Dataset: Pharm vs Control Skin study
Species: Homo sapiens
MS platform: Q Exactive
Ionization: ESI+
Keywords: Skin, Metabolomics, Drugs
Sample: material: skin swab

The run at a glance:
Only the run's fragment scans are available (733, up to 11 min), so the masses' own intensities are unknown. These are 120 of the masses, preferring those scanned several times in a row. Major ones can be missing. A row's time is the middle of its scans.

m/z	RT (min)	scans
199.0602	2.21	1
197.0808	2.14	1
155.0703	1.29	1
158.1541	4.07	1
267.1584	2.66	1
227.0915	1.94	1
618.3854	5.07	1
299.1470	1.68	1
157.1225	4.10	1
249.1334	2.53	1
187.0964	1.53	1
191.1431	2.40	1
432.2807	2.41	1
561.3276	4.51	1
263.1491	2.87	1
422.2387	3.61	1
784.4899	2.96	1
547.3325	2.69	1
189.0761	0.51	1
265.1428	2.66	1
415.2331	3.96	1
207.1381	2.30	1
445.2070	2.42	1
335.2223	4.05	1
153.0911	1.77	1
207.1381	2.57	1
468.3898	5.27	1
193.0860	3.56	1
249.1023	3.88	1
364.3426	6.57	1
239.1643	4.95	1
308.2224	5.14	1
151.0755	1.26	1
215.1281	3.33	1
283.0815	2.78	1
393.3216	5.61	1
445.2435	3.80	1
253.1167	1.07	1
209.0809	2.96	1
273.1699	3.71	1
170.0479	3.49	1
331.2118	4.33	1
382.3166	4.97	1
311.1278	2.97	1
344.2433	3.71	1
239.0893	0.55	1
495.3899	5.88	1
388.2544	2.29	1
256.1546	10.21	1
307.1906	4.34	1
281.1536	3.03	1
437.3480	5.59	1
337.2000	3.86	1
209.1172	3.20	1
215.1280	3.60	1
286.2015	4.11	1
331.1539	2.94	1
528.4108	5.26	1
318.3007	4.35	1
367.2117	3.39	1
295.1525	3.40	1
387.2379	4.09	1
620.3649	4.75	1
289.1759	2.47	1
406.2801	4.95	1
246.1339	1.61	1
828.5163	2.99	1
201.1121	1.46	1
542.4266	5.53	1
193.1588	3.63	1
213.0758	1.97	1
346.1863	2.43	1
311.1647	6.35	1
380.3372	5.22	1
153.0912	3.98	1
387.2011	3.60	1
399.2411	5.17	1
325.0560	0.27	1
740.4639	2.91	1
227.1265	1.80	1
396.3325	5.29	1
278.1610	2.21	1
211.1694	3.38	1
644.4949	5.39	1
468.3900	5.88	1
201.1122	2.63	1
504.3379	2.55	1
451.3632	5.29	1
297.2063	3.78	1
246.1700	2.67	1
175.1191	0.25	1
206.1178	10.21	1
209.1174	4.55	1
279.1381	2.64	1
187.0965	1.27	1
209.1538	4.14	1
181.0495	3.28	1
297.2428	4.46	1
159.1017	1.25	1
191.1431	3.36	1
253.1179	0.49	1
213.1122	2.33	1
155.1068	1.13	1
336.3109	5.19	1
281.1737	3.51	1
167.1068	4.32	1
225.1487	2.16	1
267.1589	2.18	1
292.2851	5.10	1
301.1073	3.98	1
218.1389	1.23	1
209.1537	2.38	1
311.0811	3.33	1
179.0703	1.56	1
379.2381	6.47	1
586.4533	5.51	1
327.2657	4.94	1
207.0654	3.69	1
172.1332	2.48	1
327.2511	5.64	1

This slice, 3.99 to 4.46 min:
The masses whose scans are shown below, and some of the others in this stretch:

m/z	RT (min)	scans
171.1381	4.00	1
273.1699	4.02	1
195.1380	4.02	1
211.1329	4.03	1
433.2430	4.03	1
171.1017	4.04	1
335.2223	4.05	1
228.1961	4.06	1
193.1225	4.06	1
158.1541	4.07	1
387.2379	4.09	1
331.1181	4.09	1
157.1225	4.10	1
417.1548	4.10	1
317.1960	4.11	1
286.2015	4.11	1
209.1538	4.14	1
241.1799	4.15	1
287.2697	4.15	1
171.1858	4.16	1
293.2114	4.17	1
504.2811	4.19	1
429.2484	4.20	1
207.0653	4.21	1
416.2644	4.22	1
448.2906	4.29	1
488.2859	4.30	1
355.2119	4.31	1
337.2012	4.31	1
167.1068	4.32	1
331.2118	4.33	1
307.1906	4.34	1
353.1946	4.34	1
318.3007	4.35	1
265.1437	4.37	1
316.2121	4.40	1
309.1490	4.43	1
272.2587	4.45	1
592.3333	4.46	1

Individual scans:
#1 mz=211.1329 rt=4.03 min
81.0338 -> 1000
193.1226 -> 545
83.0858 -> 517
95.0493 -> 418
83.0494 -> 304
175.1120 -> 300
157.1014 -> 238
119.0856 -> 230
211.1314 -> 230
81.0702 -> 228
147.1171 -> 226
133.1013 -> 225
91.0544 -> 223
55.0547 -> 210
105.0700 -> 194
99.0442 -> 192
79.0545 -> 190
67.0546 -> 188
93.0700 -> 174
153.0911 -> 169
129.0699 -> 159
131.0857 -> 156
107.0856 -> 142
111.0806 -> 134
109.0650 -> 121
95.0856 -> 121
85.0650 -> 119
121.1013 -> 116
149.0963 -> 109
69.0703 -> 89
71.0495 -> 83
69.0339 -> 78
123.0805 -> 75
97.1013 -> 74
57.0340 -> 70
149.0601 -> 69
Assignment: Ion formula C12H19O3+; adduct and structure open. Confidence 1.00.

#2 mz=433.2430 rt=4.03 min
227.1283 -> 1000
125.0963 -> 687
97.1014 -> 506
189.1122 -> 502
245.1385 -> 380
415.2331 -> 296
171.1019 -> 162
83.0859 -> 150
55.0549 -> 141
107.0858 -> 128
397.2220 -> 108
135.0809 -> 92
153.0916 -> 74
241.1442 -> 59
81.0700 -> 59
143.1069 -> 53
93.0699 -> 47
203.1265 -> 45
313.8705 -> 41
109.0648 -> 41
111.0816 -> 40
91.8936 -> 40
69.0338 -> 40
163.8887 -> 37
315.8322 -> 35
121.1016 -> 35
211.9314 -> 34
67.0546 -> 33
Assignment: Best ion formula, uncertain: C21H37O9+.

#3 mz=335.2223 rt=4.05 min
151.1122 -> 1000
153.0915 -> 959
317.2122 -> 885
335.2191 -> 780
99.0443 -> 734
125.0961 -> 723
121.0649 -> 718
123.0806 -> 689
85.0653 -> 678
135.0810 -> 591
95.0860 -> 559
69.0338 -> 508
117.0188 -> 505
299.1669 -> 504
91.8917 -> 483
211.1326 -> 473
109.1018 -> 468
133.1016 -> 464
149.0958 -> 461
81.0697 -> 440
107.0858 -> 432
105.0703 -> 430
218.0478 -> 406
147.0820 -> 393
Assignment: Fragment formulas: 317.2122 C20H29O3+, 153.0915 C9H13O2+, 151.1122 C10H15O+, 125.0961 C8H13O+, 121.0649 C8H9O+, 99.0443 C5H7O2+. Ion formula C20H31O4+; adduct and structure open. Confidence 0.99.

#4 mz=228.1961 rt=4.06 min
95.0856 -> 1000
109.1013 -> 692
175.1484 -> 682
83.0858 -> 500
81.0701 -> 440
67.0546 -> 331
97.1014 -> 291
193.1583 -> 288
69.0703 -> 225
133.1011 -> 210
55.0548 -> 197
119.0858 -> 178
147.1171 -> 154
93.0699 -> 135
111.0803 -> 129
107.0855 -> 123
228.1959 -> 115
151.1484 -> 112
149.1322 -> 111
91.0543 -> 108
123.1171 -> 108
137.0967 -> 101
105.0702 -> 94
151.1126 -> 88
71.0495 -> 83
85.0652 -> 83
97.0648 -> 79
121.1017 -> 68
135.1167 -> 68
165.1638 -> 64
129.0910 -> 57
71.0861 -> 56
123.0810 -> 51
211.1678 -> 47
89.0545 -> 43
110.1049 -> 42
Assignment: Fragment formulas: 175.1484 C13H19+, 109.1013 C8H13+, 95.0856 C7H11+, 83.0858 C6H11+, 81.0701 C6H9+, 67.0546 C5H7+. Ion formula C13H26NO2+; adduct and structure open. Confidence 1.00. Likely class: Fatty Acyls.

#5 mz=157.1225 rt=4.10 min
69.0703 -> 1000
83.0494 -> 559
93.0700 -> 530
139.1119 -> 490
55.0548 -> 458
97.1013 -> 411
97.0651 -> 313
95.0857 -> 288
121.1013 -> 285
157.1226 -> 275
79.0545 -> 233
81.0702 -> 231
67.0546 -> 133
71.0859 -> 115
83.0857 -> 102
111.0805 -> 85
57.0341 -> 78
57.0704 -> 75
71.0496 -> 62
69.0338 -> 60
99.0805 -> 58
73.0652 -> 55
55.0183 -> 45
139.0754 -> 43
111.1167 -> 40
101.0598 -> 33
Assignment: Assigned ions: 139.1119 C9H15O+, 97.1013 C7H13+, 93.0700 C7H9+, 83.0494 C5H7O+, 69.0703 C5H9+, 55.0548 C4H7+. C9H17O2+; most likely C9H16O2 as [M+H]+. No structure assigned. Confidence 0.95. Likely class: Lactones.
Ranked candidates for C9H16O2 [M+H]+: Hept-trans-2-en-1-yl acetate, CCCCC=CCOC(C)=O (0.07) | hex-2-en-1-yl propanoate, CCCC=CCOC(=O)CC (0.06) | Delta-nonalactone, CCCCC1CCCC(=O)O1 (0.04) | Allyl hexanoate, C=CCOC(=O)CCCCC (0.03) | other (0.80)

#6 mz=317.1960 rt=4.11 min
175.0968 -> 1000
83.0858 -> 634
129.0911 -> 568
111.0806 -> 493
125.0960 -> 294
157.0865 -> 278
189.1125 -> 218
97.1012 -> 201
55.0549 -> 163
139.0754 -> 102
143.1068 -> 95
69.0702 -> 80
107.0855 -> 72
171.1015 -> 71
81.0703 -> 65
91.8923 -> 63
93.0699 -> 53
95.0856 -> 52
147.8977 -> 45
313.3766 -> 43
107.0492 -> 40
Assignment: C16H29O6+; most likely C16H28O6 as [M+H]+. No structure assigned. Confidence 0.97.
Ranked candidates for C16H28O6 [M+H]+: O=C(O)CCCCCCCOC(=O)CCCCCCC(=O)O (in silico) (0.14) | CCC(CCCC(=O)O)COC(=O)CCCCCCC(=O)O (in silico) (0.04) | other (0.82)

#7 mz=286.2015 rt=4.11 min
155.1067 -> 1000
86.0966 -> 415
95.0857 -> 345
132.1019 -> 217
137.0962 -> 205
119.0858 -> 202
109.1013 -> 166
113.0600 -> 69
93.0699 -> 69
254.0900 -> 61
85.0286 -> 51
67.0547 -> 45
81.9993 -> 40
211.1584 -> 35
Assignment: Ion formula C15H28NO4+; adduct and structure open. Confidence 1.00. Likely class: Carboxylic acids and derivatives.

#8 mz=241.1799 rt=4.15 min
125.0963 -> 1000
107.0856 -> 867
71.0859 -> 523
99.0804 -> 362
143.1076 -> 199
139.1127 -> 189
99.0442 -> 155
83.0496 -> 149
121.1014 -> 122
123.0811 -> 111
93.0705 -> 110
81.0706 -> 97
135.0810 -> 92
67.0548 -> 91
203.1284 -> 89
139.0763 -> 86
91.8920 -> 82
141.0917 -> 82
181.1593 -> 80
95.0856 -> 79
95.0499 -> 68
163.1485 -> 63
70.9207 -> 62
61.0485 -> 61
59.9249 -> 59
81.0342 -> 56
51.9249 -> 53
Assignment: Ion formula C14H25O3+; adduct and structure open. Confidence 0.93.

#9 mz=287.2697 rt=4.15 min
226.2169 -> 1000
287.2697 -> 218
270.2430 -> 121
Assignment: C16H35N2O2+; most likely C16H34N2O2 as [M+H]+. No structure assigned. Confidence 0.99.
Ranked candidates for C16H34N2O2 [M+H]+: N-[2-(2-hydroxyethylamino)ethyl]dodecanamide, CCCCCCCCCCCC(=O)NCCNCCO (0.23) | other (0.77)

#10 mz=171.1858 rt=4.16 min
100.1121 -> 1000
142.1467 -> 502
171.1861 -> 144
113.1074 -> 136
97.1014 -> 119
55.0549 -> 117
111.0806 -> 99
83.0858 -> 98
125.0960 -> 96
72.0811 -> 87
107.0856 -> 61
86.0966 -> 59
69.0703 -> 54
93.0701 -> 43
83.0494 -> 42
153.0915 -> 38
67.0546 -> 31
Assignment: Fragments: 113.1074 C6H13N2+, 100.1121 C6H14N+, 97.1014 C7H13+, 83.0858 C6H11+, 72.0811 C4H10N+, 55.0549 C4H7+. Ion formula C10H23N2+; adduct and structure open. Confidence 1.00.

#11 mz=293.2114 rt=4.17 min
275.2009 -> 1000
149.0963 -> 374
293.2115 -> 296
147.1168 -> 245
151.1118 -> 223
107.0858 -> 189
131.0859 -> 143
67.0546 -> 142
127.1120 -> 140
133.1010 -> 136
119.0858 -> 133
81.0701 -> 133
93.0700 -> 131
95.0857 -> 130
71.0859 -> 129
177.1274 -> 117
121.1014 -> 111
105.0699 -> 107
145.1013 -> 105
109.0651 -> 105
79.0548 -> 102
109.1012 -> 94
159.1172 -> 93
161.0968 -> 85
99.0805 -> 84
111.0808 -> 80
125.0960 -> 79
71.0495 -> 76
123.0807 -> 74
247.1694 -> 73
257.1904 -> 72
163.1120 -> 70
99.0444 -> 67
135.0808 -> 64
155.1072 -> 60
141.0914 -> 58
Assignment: Ion formula C18H29O3+; adduct and structure open. Confidence 1.00. Likely class: Fatty Acyls.

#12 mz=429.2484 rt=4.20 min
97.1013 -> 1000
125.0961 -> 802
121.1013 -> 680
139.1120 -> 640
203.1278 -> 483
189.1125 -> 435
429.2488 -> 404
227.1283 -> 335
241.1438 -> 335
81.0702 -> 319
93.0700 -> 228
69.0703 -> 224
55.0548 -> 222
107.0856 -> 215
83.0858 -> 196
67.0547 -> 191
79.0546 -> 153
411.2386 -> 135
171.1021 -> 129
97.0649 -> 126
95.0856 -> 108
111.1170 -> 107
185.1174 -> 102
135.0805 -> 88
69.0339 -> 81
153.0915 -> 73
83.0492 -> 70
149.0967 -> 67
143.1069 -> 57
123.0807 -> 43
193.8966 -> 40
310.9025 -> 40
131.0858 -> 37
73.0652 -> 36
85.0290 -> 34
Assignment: Peaks explained: 125.0961 C8H13O+, 121.1013 C9H13+, 97.1013 C7H13+. Ion formula C22H37O8+; adduct and structure open. Confidence 0.98.

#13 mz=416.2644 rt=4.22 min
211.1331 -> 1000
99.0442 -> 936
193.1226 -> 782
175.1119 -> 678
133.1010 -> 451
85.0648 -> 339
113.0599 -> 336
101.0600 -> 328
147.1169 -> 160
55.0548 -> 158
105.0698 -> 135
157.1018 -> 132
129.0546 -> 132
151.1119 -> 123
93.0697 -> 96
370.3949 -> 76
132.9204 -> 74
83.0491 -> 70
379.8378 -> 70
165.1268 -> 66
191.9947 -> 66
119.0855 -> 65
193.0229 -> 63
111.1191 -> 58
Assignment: C21H38NO7+; most likely C21H34O7 as [M+NH4]+. No structure assigned. Confidence 0.94.

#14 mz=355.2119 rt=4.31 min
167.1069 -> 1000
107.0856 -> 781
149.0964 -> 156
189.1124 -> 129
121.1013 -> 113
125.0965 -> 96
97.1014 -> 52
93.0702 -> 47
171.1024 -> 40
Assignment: C19H31O6+; most likely C19H30O6 as [M+H]+. No structure assigned. Confidence 0.90.

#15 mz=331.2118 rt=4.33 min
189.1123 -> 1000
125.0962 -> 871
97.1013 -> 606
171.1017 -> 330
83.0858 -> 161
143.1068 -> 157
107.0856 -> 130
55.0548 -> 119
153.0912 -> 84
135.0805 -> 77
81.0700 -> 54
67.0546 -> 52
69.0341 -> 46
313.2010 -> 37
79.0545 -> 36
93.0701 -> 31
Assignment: C17H31O6+; most likely C17H30O6 as [M+H]+. No structure assigned. Confidence 0.98.
Ranked candidates for C17H30O6 [M+H]+: O=C(O)CCCCCCCOC(=O)CCCCCCCC(=O)O (in silico) (0.10) | other (0.90)

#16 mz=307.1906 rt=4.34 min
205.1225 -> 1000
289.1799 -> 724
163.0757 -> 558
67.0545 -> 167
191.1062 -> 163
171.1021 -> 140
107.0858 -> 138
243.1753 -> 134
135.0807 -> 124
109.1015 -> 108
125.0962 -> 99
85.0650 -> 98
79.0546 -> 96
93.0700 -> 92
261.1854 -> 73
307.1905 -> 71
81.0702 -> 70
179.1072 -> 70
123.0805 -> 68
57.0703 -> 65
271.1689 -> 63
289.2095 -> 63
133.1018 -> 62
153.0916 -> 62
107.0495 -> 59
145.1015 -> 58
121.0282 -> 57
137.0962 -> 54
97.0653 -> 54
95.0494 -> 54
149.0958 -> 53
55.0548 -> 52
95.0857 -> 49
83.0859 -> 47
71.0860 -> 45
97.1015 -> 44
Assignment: Ion formula C18H27O4+; adduct and structure open. Confidence 1.00.

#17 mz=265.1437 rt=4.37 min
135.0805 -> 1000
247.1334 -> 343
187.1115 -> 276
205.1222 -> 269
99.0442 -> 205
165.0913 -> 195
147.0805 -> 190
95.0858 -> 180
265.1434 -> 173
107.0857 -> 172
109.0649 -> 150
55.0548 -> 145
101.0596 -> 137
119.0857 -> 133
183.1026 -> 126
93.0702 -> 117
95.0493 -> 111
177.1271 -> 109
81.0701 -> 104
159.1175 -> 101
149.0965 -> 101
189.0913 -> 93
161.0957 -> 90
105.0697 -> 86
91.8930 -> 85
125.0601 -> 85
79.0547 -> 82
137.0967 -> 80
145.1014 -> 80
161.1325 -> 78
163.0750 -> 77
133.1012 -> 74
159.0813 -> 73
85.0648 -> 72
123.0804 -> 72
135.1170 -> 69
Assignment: Ion formula C15H21O4+; adduct and structure open. Confidence 1.00.

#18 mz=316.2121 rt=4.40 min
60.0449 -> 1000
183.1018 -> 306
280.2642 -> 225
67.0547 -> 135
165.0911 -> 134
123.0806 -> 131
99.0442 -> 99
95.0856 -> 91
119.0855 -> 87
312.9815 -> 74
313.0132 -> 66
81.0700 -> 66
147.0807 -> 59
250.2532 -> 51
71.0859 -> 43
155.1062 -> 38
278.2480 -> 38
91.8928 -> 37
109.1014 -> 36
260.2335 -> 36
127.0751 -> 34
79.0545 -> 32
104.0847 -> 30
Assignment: Assigned ions: 183.1018 C10H15O3+, 67.0547 C5H7+, 60.0449 C2H6NO+. Ion formula C16H30NO5+; adduct and structure open. Confidence 0.98.

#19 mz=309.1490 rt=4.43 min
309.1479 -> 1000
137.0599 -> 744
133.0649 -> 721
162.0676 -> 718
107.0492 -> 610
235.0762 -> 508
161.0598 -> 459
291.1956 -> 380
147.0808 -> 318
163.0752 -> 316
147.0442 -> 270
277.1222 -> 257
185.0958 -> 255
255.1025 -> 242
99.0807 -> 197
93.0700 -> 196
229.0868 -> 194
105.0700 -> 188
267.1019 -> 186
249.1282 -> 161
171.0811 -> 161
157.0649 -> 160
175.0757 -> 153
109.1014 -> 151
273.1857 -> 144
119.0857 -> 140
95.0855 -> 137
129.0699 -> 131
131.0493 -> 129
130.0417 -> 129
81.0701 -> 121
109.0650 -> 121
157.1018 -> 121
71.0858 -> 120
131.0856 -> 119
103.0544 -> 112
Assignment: Ion formula C20H21O3+; adduct and structure open. Confidence 0.98.

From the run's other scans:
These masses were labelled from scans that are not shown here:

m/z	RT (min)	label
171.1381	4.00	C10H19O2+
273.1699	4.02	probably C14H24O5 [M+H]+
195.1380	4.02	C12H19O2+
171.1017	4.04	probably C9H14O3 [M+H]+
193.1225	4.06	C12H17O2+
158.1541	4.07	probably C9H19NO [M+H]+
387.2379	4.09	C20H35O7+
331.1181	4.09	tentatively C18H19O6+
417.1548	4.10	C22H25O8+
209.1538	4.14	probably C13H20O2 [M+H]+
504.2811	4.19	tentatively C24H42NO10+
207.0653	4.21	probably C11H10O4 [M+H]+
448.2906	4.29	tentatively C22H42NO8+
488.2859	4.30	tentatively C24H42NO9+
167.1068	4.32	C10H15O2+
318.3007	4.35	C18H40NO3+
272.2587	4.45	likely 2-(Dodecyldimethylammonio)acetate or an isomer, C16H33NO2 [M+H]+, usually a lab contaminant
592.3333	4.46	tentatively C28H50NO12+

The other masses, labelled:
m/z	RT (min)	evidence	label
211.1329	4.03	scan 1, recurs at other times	C12H19O3+ (perhaps background, or a peak's tail)
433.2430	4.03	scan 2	tentatively C21H37O9+
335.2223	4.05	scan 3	C20H31O4+
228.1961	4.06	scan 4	C13H26NO2+
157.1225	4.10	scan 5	probably C9H16O2 [M+H]+
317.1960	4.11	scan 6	probably C16H28O6 [M+H]+
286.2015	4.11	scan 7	C15H28NO4+
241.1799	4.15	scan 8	C14H25O3+
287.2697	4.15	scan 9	probably C16H34N2O2 [M+H]+
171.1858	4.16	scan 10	C10H23N2+
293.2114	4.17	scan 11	C18H29O3+
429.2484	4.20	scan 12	C22H37O8+
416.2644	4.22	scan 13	probably C21H34O7 [M+NH4]+
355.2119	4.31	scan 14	probably C19H30O6 [M+H]+
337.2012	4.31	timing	probably [M+H-H2O]+ of the molecule that gives 355.2119 (C19H30O6)
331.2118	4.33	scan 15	probably C17H30O6 [M+H]+
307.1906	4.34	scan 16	C18H27O4+
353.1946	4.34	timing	probably [M+Na]+ of the molecule that gives 331.2118 (C17H30O6)
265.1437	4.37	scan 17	C15H21O4+
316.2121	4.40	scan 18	C16H30NO5+
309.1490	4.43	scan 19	C20H21O3+

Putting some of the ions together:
- At 4.31 min, 2 masses probably come from one molecule, C19H30O6: 355.2119 [M+H]+ and 337.2012 [M+H-H2O]+.
- At 4.33 min, 2 masses probably come from one molecule, C17H30O6: 331.2118 [M+H]+ and 353.1946 [M+Na]+.